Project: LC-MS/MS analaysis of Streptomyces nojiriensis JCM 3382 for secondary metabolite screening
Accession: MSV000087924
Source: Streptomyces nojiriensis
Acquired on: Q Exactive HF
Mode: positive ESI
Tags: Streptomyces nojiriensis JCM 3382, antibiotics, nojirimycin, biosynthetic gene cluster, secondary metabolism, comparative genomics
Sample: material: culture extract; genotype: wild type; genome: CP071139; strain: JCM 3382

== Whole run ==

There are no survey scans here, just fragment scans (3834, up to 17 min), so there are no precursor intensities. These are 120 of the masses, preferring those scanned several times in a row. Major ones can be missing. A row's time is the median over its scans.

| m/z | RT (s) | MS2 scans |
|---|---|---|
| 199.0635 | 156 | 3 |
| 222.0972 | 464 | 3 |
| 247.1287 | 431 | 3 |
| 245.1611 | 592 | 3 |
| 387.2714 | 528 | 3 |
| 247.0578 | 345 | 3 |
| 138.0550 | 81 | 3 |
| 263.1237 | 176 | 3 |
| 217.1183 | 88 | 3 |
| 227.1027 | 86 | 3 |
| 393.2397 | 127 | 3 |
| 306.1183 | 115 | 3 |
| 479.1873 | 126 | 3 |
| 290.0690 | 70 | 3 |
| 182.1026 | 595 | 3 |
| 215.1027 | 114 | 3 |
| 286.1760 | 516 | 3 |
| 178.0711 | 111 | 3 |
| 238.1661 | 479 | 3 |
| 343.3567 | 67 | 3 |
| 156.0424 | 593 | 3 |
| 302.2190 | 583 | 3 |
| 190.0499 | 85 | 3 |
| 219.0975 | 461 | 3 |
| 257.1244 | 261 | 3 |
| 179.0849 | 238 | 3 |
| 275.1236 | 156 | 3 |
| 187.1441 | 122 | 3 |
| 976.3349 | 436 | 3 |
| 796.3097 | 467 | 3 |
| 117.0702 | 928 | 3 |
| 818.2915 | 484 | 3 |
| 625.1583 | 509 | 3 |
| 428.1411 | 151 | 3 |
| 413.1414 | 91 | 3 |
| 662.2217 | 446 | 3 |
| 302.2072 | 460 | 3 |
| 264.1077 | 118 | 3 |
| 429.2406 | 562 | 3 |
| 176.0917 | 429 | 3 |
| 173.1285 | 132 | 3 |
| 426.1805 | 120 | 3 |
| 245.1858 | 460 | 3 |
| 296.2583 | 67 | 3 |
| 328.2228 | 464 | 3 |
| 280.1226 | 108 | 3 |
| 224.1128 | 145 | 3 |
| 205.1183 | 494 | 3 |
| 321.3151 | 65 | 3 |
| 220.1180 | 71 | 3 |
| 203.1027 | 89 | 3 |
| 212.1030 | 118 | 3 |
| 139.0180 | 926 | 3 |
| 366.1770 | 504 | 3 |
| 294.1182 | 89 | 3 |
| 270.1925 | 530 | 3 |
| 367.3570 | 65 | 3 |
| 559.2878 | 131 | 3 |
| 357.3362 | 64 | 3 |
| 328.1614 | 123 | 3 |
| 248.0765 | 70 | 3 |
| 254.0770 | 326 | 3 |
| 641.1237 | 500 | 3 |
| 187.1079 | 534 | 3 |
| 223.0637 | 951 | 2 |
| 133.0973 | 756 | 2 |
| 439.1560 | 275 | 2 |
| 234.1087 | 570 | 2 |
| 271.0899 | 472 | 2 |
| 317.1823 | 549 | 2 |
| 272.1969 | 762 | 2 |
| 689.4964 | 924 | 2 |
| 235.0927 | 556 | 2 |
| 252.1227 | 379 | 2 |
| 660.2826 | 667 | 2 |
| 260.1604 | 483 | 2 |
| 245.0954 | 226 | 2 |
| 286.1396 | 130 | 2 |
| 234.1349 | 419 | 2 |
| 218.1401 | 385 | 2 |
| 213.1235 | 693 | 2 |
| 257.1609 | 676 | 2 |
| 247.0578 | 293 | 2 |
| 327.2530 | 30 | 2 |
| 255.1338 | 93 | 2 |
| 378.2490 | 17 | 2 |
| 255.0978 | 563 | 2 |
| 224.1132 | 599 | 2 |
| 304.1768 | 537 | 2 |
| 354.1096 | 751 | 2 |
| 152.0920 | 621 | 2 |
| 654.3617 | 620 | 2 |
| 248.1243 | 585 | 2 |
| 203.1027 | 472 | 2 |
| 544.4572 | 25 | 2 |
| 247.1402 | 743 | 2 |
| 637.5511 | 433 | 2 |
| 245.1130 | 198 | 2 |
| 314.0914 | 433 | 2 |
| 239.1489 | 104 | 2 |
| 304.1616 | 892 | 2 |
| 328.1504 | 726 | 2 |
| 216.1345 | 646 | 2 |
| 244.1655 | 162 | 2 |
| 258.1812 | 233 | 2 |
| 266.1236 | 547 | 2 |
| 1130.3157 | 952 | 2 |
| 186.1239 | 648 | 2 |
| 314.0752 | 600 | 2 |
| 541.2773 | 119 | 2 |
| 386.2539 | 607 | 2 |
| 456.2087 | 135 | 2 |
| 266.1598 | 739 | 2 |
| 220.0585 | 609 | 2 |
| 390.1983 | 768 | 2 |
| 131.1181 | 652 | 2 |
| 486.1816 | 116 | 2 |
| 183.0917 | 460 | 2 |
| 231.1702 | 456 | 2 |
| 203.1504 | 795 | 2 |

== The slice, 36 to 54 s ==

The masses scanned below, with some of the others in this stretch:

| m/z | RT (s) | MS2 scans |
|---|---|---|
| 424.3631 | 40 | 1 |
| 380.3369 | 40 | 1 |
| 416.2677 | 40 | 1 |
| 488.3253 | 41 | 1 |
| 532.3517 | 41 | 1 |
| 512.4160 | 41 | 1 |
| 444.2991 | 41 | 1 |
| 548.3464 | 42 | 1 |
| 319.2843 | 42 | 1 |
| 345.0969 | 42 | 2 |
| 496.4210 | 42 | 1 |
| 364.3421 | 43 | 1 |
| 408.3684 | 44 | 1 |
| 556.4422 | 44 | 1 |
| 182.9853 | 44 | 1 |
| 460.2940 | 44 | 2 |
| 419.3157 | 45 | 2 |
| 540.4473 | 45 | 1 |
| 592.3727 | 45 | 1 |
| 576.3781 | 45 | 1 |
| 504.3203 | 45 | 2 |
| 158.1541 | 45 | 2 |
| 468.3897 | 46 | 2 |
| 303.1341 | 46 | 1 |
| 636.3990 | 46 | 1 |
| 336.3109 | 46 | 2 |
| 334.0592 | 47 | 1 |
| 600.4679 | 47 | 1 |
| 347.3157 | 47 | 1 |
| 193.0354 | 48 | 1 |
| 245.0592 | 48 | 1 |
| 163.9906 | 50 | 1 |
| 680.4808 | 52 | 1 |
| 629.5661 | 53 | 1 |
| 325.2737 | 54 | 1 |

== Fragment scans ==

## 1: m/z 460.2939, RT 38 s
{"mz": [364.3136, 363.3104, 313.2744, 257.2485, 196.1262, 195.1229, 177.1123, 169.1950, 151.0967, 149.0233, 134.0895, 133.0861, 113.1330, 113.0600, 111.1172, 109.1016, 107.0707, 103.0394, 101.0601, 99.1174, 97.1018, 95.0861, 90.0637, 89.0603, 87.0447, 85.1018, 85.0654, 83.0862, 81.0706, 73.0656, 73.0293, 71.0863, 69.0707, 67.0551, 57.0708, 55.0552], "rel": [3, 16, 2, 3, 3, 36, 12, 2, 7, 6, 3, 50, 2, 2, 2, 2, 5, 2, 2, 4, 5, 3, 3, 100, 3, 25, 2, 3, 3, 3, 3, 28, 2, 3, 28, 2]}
[M+NH4]+ of C20H42O8S; a weak lead is CCCCCCCCCCCCOCCOCCOCCOCCOS(=O)(=O)O or something close to it. Likely class: Organic sulfuric acids and derivatives.
Fragment ions:
363.3104 = C20H43O5+ (H3NO3S lost)
195.1229 = C8H19O5+
177.1123 = C8H17O4+
151.0967 = C6H15O4+
149.0233 = C8H5O3+
133.0861 = C6H13O3+
107.0707 = C4H11O3+
97.1018 = C7H13+
89.0603 = C4H9O2+
85.1018 = C6H13+
71.0863 = C5H11+
57.0708 = C4H9+

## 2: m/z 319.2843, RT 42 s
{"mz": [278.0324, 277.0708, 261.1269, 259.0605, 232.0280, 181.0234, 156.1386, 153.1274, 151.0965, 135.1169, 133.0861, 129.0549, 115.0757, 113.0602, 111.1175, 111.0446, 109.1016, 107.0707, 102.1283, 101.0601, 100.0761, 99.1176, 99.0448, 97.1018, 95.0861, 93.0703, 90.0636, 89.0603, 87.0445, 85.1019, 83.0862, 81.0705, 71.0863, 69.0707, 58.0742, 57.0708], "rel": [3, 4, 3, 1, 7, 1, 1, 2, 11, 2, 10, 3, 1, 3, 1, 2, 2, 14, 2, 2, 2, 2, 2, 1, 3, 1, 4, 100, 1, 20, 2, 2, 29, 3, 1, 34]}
[M+H]+, C18H38O4, CCCCCCCCCCCCOCCOCCOCCO, Triethylene Glycol Monododecyl Ether [level 2] Chain isomers are possible.
Fragment ions:
151.0965 = C6H15O4+
107.0707 = C4H11O3+
99.1176 = C7H15+
97.1018 = C7H13+
85.1019 = C6H13+
71.0863 = C5H11+
57.0708 = C4H9+

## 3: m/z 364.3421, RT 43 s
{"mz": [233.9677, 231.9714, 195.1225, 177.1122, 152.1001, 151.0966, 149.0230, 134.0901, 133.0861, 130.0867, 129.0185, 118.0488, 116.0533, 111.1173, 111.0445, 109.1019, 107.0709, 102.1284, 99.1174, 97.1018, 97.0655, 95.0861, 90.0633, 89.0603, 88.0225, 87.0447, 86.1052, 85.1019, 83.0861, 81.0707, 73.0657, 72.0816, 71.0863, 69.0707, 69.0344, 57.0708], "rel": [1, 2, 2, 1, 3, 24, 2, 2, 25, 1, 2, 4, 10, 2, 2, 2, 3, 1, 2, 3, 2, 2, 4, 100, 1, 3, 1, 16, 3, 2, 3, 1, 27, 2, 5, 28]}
[M+NH4]+ of C20H42O4; a weak lead is 2-[2-(2-tetradecoxyethoxy)ethoxy]ethanol, CCCCCCCCCCCCCCOCCOCCOCCO or something close to it. Likely class: Organooxygen compounds.
Fragment ions:
151.0966 = C6H15O4+
85.1019 = C6H13+
71.0863 = C5H11+
69.0344 = C4H5O+
57.0708 = C4H9+

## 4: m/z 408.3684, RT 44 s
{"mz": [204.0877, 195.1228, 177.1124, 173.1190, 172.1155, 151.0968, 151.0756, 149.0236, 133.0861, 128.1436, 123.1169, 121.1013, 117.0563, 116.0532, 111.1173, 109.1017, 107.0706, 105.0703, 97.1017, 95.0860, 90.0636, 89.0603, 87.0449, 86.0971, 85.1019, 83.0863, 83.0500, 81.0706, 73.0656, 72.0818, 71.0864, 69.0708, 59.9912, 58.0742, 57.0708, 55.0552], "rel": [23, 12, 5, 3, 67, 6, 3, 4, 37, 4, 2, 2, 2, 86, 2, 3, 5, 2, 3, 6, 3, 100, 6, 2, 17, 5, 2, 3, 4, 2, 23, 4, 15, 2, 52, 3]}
Likely formula C22H46O5 ([M+NH4]+, ion C22H50NO5+).
Fragment ions:
195.1228 = C8H19O5+
151.0968 = C6H15O4+
107.0706 = C4H11O3+
95.0860 = C7H11+
87.0449 = C4H7O2+
85.1019 = C6H13+
83.0863 = C6H11+
73.0656 = C4H9O+
71.0864 = C5H11+
69.0708 = C5H9+
57.0708 = C4H9+
Candidates for C22H46O5 [M+NH4]+, with the chance of each:
2-[2-[2-(2-tetradecoxyethoxy)ethoxy]ethoxy]ethanol, CCCCCCCCCCCCCCOCCOCCOCCOCCO, p=0.38
1-[2-[2-[2-(2-butoxyethoxy)ethoxy]ethoxy]ethoxy]decane, CCCCCCCCCCOCCOCCOCCOCCOCCCC, p=0.05
2-[2-[2-(2-tetradecan-6-yloxyethoxy)ethoxy]ethoxy]ethanol, CCCCCCCCC(CCCCC)OCCOCCOCCOCCO, p=0.04
1-[2-[2-(2-hydroxyethoxy)ethoxy]ethoxy]hexadecan-2-ol, CCCCCCCCCCCCCCC(O)COCCOCCOCCO, p=0.03
none of these, p=0.50

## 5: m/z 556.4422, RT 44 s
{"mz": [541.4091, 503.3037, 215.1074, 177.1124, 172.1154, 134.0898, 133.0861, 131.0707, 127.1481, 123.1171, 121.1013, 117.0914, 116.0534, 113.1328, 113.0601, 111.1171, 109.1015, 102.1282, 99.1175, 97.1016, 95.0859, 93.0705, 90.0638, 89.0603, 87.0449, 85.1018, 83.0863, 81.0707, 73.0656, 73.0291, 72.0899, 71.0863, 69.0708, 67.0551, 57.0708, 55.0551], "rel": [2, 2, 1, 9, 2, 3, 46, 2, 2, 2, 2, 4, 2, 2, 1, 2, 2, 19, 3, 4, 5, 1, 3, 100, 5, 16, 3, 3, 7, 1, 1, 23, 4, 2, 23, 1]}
[M+NH4]+ of C28H58O9; probably Octaethylene glycol monododecyl ether, CCCCCCCCCCCCOCCOCCOCCOCCOCCOCCOCCOCCO or a near isomer. Likely class: Organooxygen compounds.
Fragment ions:
177.1124 = C8H17O4+
133.0861 = C6H13O3+
117.0914 = C6H13O2+
97.1016 = C7H13+
95.0859 = C7H11+
89.0603 = C4H9O2+
87.0449 = C4H7O2+
85.1018 = C6H13+
73.0656 = C4H9O+
71.0863 = C5H11+
57.0708 = C4H9+

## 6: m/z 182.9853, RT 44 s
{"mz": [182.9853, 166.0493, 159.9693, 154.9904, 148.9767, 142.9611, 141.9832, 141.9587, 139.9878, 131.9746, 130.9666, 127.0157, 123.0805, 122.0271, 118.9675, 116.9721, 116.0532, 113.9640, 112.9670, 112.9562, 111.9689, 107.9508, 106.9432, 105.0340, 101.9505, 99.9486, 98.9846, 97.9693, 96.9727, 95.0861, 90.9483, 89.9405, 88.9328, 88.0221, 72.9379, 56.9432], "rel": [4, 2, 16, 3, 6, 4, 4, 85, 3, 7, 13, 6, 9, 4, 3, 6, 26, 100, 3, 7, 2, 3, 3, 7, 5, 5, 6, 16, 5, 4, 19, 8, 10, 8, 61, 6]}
Reads as inorganic or metal-containing ion.

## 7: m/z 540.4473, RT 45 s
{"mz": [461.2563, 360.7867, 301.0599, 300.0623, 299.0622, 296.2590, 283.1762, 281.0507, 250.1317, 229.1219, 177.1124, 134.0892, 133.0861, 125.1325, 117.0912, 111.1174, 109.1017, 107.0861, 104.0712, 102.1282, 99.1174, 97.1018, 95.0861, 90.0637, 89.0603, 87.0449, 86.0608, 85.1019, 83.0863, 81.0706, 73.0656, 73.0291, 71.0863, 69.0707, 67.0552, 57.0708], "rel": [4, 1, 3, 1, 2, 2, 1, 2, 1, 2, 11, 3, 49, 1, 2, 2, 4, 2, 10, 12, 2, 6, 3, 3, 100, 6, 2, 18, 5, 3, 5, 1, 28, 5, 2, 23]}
[M+NH4]+ of C28H58O8; a weak lead is CCCCCCCCCCCCCCOCCOCCOCCOCCOCCOCCOCCO or something close to it. Likely class: Organooxygen compounds.
Fragment ions:
97.1018 = C7H13+
87.0449 = C4H7O2+
85.1019 = C6H13+
83.0863 = C6H11+
73.0656 = C4H9O+
71.0863 = C5H11+
69.0707 = C5H9+
57.0708 = C4H9+

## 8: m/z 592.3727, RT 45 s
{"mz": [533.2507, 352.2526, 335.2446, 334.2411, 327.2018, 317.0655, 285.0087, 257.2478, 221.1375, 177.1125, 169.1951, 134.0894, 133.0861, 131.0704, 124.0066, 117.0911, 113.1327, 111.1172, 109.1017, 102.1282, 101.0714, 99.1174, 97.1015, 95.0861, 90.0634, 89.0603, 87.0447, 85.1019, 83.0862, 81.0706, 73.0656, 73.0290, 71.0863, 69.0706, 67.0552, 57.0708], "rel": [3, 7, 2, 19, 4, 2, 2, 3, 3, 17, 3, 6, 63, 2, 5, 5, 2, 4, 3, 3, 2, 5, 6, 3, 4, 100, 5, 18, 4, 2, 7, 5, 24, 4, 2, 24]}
[M+NH4]+ of C26H54O11S; a weak lead is CCCCCCCCCCCCOCCOCCOCCOCCOCCOCCOCCOS(=O)(=O)O or something close to it. Likely class: Organic sulfuric acids and derivatives.
Fragment ions:
352.2526 = C17H38NO4S+
177.1125 = C8H17O4+
133.0861 = C6H13O3+
117.0911 = C6H13O2+
99.1174 = C7H15+
97.1015 = C7H13+
89.0603 = C4H9O2+
87.0447 = C4H7O2+
85.1019 = C6H13+
73.0656 = C4H9O+
73.0290 = C3H5O2+
71.0863 = C5H11+
69.0706 = C5H9+
57.0708 = C4H9+

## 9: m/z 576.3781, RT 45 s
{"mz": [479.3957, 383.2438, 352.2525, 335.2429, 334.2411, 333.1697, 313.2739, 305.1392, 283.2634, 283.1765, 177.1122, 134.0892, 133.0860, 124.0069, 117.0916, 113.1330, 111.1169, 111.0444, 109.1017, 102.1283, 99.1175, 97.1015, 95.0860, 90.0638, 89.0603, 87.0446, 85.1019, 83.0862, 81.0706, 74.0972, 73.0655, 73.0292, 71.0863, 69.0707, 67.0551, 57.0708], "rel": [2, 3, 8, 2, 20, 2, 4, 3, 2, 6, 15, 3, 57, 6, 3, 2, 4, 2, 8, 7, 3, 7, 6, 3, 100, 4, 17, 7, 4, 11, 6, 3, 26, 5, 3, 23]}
[M+NH4]+ of C26H54O10S; a weak lead is CCCCCCCCCCCCCCOCCOCCOCCOCCOCCOCCOS(=O)(=O)O or something close to it. Likely class: Organic sulfuric acids and derivatives.
Fragment ions:
352.2525 = C17H38NO4S+
313.2739 = C19H37O3+
283.1765 = C12H27O7+
177.1122 = C8H17O4+
133.0860 = C6H13O3+
109.1017 = C8H13+
97.1015 = C7H13+
95.0860 = C7H11+
89.0603 = C4H9O2+
87.0446 = C4H7O2+
85.1019 = C6H13+
83.0862 = C6H11+
81.0706 = C6H9+
73.0655 = C4H9O+
71.0863 = C5H11+
69.0707 = C5H9+
57.0708 = C4H9+

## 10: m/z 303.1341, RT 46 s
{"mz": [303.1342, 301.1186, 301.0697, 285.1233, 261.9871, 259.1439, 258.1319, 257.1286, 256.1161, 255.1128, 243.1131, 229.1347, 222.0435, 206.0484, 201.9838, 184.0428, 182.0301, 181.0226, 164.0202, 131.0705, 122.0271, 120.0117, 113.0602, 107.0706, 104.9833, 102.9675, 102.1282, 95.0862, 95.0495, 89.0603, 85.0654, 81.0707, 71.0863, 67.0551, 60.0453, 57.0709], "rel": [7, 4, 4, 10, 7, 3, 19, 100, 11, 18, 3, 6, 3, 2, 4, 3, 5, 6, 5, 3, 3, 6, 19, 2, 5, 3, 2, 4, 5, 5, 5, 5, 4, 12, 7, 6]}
Likely formula C16H18N2O4 ([M+H]+, ion C16H19N2O4+).
Fragment ions:
303.1342 = precursor
285.1233 = C16H17N2O3+ (H2O lost)
257.1286 = C15H17N2O2+ (CH2O2 lost)
255.1128 = C15H15N2O2+ (CH4O2 lost)
229.1347 = C14H17N2O+ (C2H2O3 lost)
113.0602 = C6H9O2+
95.0495 = C6H7O+
85.0654 = C5H9O+
81.0707 = C6H9+
67.0551 = C5H7+
60.0453 = C2H6NO+
57.0709 = C4H9+

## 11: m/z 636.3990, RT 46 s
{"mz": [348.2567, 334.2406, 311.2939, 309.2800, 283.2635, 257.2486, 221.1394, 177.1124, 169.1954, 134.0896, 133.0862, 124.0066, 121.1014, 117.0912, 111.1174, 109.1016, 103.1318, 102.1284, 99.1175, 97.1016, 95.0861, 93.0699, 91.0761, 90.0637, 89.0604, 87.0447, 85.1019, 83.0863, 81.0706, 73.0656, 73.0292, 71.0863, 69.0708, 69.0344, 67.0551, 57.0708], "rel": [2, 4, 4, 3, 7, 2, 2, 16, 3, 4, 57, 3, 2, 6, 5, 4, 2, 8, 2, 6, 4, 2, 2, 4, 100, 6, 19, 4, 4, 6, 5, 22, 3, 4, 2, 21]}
Likely formula C28H58O12S ([M+NH4]+, ion C28H62NO12S+). Likely class: Organic sulfuric acids and derivatives.
Fragment ions:
283.2635 = C18H35O2+
177.1124 = C8H17O4+
133.0862 = C6H13O3+
117.0912 = C6H13O2+
111.1174 = C8H15+
97.1016 = C7H13+
89.0604 = C4H9O2+
87.0447 = C4H7O2+
85.1019 = C6H13+
73.0656 = C4H9O+
73.0292 = C3H5O2+
71.0863 = C5H11+
57.0708 = C4H9+
Candidates for C28H58O12S [M+NH4]+, with the chance of each:
CCCCCCCCCCCCOCCOCCOCCOCCOCCOCCOCCOCCOS(=O)(=O)O, p=0.50
none of these, p=0.50

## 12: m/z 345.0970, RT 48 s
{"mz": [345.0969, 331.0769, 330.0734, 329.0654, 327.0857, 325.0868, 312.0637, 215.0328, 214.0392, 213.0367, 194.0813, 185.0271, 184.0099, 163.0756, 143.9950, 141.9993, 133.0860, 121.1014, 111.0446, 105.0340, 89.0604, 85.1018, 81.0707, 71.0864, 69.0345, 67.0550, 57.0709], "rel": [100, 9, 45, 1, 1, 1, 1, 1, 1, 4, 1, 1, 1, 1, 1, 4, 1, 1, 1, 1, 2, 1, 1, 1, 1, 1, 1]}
[M+H]+ of C18H16O7; probably Eupatilin, COc1ccc(-c2cc(=O)c3c(O)c(OC)c(O)cc3o2)cc1OC or a near isomer. Likely class: Flavonoids.
Fragment ions:
345.0969 = precursor
330.0734 = C17H14O7+•
89.0604 = C4H9O2+
Candidates for C18H16O7 [M+H]+, with the chance of each:
Eupatilin, COc1ccc(-c2cc(=O)c3c(O)c(OC)c(O)cc3o2)cc1OC, p=0.16
Cirsilineol, COc1cc(-c2cc(=O)c3c(O)c(OC)c(OC)cc3o2)ccc1O, p=0.04
none of these, p=0.80

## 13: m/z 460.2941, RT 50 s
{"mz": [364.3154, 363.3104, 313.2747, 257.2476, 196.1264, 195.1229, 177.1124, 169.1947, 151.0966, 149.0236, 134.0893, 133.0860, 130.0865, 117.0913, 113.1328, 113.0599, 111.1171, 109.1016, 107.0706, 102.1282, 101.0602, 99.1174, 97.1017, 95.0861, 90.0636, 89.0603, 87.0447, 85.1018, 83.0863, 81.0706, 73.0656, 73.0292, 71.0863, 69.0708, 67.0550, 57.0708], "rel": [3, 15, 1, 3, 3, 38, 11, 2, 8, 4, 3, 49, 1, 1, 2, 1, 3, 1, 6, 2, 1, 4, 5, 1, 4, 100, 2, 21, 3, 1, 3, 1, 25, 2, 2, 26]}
[M+NH4]+ of C20H42O8S; a weak lead is CCCCCCCCCCCCOCCOCCOCCOCCOS(=O)(=O)O or something close to it. Likely class: Organic sulfuric acids and derivatives.
Fragment ions:
363.3104 = C20H43O5+ (H3NO3S lost)
195.1229 = C8H19O5+
177.1124 = C8H17O4+
151.0966 = C6H15O4+
133.0860 = C6H13O3+
107.0706 = C4H11O3+
97.1017 = C7H13+
89.0603 = C4H9O2+
85.1018 = C6H13+
71.0863 = C5H11+
57.0708 = C4H9+

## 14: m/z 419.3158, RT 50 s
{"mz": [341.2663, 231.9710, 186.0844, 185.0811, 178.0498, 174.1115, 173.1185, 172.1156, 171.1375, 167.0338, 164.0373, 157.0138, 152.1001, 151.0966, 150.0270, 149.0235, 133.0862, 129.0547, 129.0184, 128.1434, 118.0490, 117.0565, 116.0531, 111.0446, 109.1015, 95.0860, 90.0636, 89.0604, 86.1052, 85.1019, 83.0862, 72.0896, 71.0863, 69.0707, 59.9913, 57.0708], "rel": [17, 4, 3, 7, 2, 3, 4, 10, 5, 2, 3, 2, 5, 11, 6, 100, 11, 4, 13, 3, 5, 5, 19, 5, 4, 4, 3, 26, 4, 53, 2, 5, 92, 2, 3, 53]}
Likely formula C26H42O4 ([M+H]+, ion C26H43O4+). Likely class: Benzene and substituted derivatives.
Fragment ions:
185.0811 = C9H13O4+
171.1375 = C10H19O2+
151.0966 = C6H15O4+
149.0235 = C8H5O3+
129.0184 = C5H5O4+
111.0446 = C6H7O2+
95.0860 = C7H11+
85.1019 = C6H13+
71.0863 = C5H11+
57.0708 = C4H9+

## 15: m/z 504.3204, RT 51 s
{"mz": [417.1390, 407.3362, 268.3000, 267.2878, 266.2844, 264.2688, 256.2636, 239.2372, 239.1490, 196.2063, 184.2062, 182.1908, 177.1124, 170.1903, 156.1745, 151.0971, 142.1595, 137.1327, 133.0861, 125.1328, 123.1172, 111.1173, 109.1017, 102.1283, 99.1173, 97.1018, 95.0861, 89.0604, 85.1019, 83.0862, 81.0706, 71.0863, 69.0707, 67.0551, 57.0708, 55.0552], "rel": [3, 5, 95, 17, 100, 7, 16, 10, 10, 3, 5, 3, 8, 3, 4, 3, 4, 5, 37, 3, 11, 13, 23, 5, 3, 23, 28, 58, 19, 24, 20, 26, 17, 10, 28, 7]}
The ion is C22H50NO9S+. Likely class: Organic sulfuric acids and derivatives. A better scan would help confirm this.
Fragment ions:
268.3000 = C18H38N+
266.2844 = C18H36N+
264.2688 = C18H34N+
256.2636 = C16H34NO+
239.2372 = C16H31O+
239.1490 = C10H23O6+
184.2062 = C12H26N+
177.1124 = C8H17O4+
137.1327 = C10H17+
133.0861 = C6H13O3+
123.1172 = C9H15+
111.1173 = C8H15+
109.1017 = C8H13+
97.1018 = C7H13+
95.0861 = C7H11+
89.0604 = C4H9O2+
85.1019 = C6H13+
83.0862 = C6H11+
81.0706 = C6H9+
71.0863 = C5H11+
69.0707 = C5H9+
67.0551 = C5H7+
57.0708 = C4H9+
55.0552 = C4H7+

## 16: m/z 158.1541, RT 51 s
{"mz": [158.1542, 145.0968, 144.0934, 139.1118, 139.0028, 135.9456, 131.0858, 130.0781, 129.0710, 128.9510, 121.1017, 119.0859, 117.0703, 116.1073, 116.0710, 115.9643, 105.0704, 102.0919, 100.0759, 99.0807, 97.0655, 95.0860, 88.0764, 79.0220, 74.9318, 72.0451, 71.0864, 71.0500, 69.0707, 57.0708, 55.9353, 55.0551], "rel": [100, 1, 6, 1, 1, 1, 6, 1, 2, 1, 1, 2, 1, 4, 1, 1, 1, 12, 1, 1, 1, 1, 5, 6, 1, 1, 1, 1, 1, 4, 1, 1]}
Likely formula C9H19NO ([M+H]+, ion C9H20NO+).
Fragment ions:
158.1542 = precursor
116.1073 = C6H14NO+ (C3H6 lost)
102.0919 = C5H12NO+ (C4H8 lost)
100.0759 = C5H10NO+ (C4H10 lost)
99.0807 = C6H11O+ (C3H9N lost)
95.0860 = C7H11+
88.0764 = C4H10NO+ (C5H10 lost)
72.0451 = C3H6NO+ (C6H14 lost)
71.0864 = C5H11+ (C4H9NO lost)
71.0500 = C4H7O+ (C5H13N lost)
69.0707 = C5H9+ (C4H11NO lost)
57.0708 = C4H9+
55.0551 = C4H7+

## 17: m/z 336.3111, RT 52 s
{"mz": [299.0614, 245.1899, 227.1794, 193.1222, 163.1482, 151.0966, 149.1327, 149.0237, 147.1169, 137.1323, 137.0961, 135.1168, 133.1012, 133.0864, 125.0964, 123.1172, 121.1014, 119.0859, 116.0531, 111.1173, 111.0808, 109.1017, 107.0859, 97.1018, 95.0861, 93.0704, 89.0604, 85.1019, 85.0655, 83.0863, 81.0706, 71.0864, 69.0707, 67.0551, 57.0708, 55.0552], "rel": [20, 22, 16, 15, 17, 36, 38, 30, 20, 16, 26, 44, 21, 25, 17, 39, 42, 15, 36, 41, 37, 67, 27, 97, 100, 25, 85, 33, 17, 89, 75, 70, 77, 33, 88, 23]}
Elutes with scan 2, and together they fit one molecule, C18H38O4, as [M+H]+ there and [M+NH4]+ here. The ion is then C18H42NO4+.
Fragment ions:
163.1482 = C12H19+
151.0966 = C6H15O4+
149.1327 = C11H17+
147.1169 = C11H15+
137.1323 = C10H17+
137.0961 = C9H13O+
135.1168 = C10H15+
133.1012 = C10H13+
125.0964 = C8H13O+
123.1172 = C9H15+
121.1014 = C9H13+
119.0859 = C9H11+
111.1173 = C8H15+
111.0808 = C7H11O+
109.1017 = C8H13+
107.0859 = C8H11+
97.1018 = C7H13+
95.0861 = C7H11+
93.0704 = C7H9+
85.1019 = C6H13+
85.0655 = C5H9O+
83.0863 = C6H11+
81.0706 = C6H9+
71.0864 = C5H11+
69.0707 = C5H9+
67.0551 = C5H7+
57.0708 = C4H9+
55.0552 = C4H7+

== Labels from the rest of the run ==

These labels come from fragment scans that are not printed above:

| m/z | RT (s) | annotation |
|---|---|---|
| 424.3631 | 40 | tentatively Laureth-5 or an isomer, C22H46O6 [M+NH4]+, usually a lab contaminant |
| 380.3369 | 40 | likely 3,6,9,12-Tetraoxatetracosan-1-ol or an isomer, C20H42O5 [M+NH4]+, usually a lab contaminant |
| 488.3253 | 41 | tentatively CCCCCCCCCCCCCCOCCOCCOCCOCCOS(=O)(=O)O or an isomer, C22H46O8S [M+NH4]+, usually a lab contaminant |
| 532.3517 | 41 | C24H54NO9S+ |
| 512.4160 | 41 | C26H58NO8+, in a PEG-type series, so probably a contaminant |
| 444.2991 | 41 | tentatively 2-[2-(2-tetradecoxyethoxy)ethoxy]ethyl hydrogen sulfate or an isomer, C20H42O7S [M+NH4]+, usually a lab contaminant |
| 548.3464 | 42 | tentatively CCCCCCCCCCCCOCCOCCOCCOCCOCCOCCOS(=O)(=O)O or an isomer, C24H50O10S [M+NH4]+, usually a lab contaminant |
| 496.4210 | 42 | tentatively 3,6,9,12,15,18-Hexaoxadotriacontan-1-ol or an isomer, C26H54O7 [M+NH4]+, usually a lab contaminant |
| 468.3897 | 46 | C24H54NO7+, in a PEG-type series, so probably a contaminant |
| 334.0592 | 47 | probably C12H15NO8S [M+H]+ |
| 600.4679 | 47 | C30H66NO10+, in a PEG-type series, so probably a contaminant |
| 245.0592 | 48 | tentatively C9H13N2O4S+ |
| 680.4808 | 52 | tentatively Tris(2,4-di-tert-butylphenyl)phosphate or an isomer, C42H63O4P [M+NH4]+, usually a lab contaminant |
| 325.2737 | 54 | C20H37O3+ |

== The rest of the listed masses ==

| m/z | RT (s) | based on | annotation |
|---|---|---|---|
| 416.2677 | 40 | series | probably a PEG-type polymer or detergent, in a series 44.026 Da apart in neutral mass |
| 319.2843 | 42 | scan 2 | putatively Triethylene Glycol Monododecyl Ether or an isomer, C18H38O4 [M+H]+, usually a lab contaminant |
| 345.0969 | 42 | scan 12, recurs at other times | likely Eupatilin or an isomer, C18H16O7 [M+H]+ (perhaps background, or a peak's tail) |
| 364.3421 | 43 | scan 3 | tentatively 2-[2-(2-tetradecoxyethoxy)ethoxy]ethanol or an isomer, C20H42O4 [M+NH4]+, usually a lab contaminant |
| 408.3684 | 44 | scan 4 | probably C22H46O5 [M+NH4]+ |
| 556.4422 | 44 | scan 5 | likely Octaethylene glycol monododecyl ether or an isomer, C28H58O9 [M+NH4]+, usually a lab contaminant |
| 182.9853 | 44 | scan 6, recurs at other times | probably an inorganic or metal-containing ion (perhaps background, or a peak's tail) |
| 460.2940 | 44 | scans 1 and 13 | tentatively CCCCCCCCCCCCOCCOCCOCCOCCOS(=O)(=O)O or an isomer, C20H42O8S [M+NH4]+, usually a lab contaminant |
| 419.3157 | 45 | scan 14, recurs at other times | probably C26H42O4 [M+H]+ (perhaps background, or a peak's tail) |
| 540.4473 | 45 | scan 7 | tentatively CCCCCCCCCCCCCCOCCOCCOCCOCCOCCOCCOCCO or an isomer, C28H58O8 [M+NH4]+, usually a lab contaminant |
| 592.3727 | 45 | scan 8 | tentatively CCCCCCCCCCCCOCCOCCOCCOCCOCCOCCOCCOS(=O)(=O)O or an isomer, C26H54O11S [M+NH4]+, usually a lab contaminant |
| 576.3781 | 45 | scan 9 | tentatively CCCCCCCCCCCCCCOCCOCCOCCOCCOCCOCCOS(=O)(=O)O or an isomer, C26H54O10S [M+NH4]+, usually a lab contaminant |
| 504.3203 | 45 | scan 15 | probably C22H50NO9S+, in a PEG-type series, so probably a contaminant |
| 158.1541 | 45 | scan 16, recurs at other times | probably C9H19NO [M+H]+ (perhaps background, or a peak's tail) |
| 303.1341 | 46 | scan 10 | probably C16H18N2O4 [M+H]+ |
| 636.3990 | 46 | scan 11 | probably C28H58O12S [M+NH4]+, in a PEG-type series, so probably a contaminant |
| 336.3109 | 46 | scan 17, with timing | probably [M+NH4]+ of the molecule that gives 319.2843 (putatively Triethylene Glycol Monododecyl Ether or an isomer), usually a lab contaminant |
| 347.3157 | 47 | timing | probably [M+H]+ of the molecule that gives 364.3421 (tentatively 2-[2-(2-tetradecoxyethoxy)ethoxy]ethanol or an isomer), usually a lab contaminant |
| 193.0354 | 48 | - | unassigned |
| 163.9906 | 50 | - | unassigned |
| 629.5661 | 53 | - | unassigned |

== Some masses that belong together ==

- At 42 s, 2 masses probably come from one molecule, putatively Triethylene Glycol Monododecyl Ether or an isomer (C18H38O4), usually a lab contaminant: 319.2843 [M+H]+ and 336.3109 [M+NH4]+.
- At 43 s, 2 masses probably come from one molecule, tentatively 2-[2-(2-tetradecoxyethoxy)ethoxy]ethanol or an isomer (C20H42O4), usually a lab contaminant: 364.3421 [M+NH4]+ and 347.3157 [M+H]+.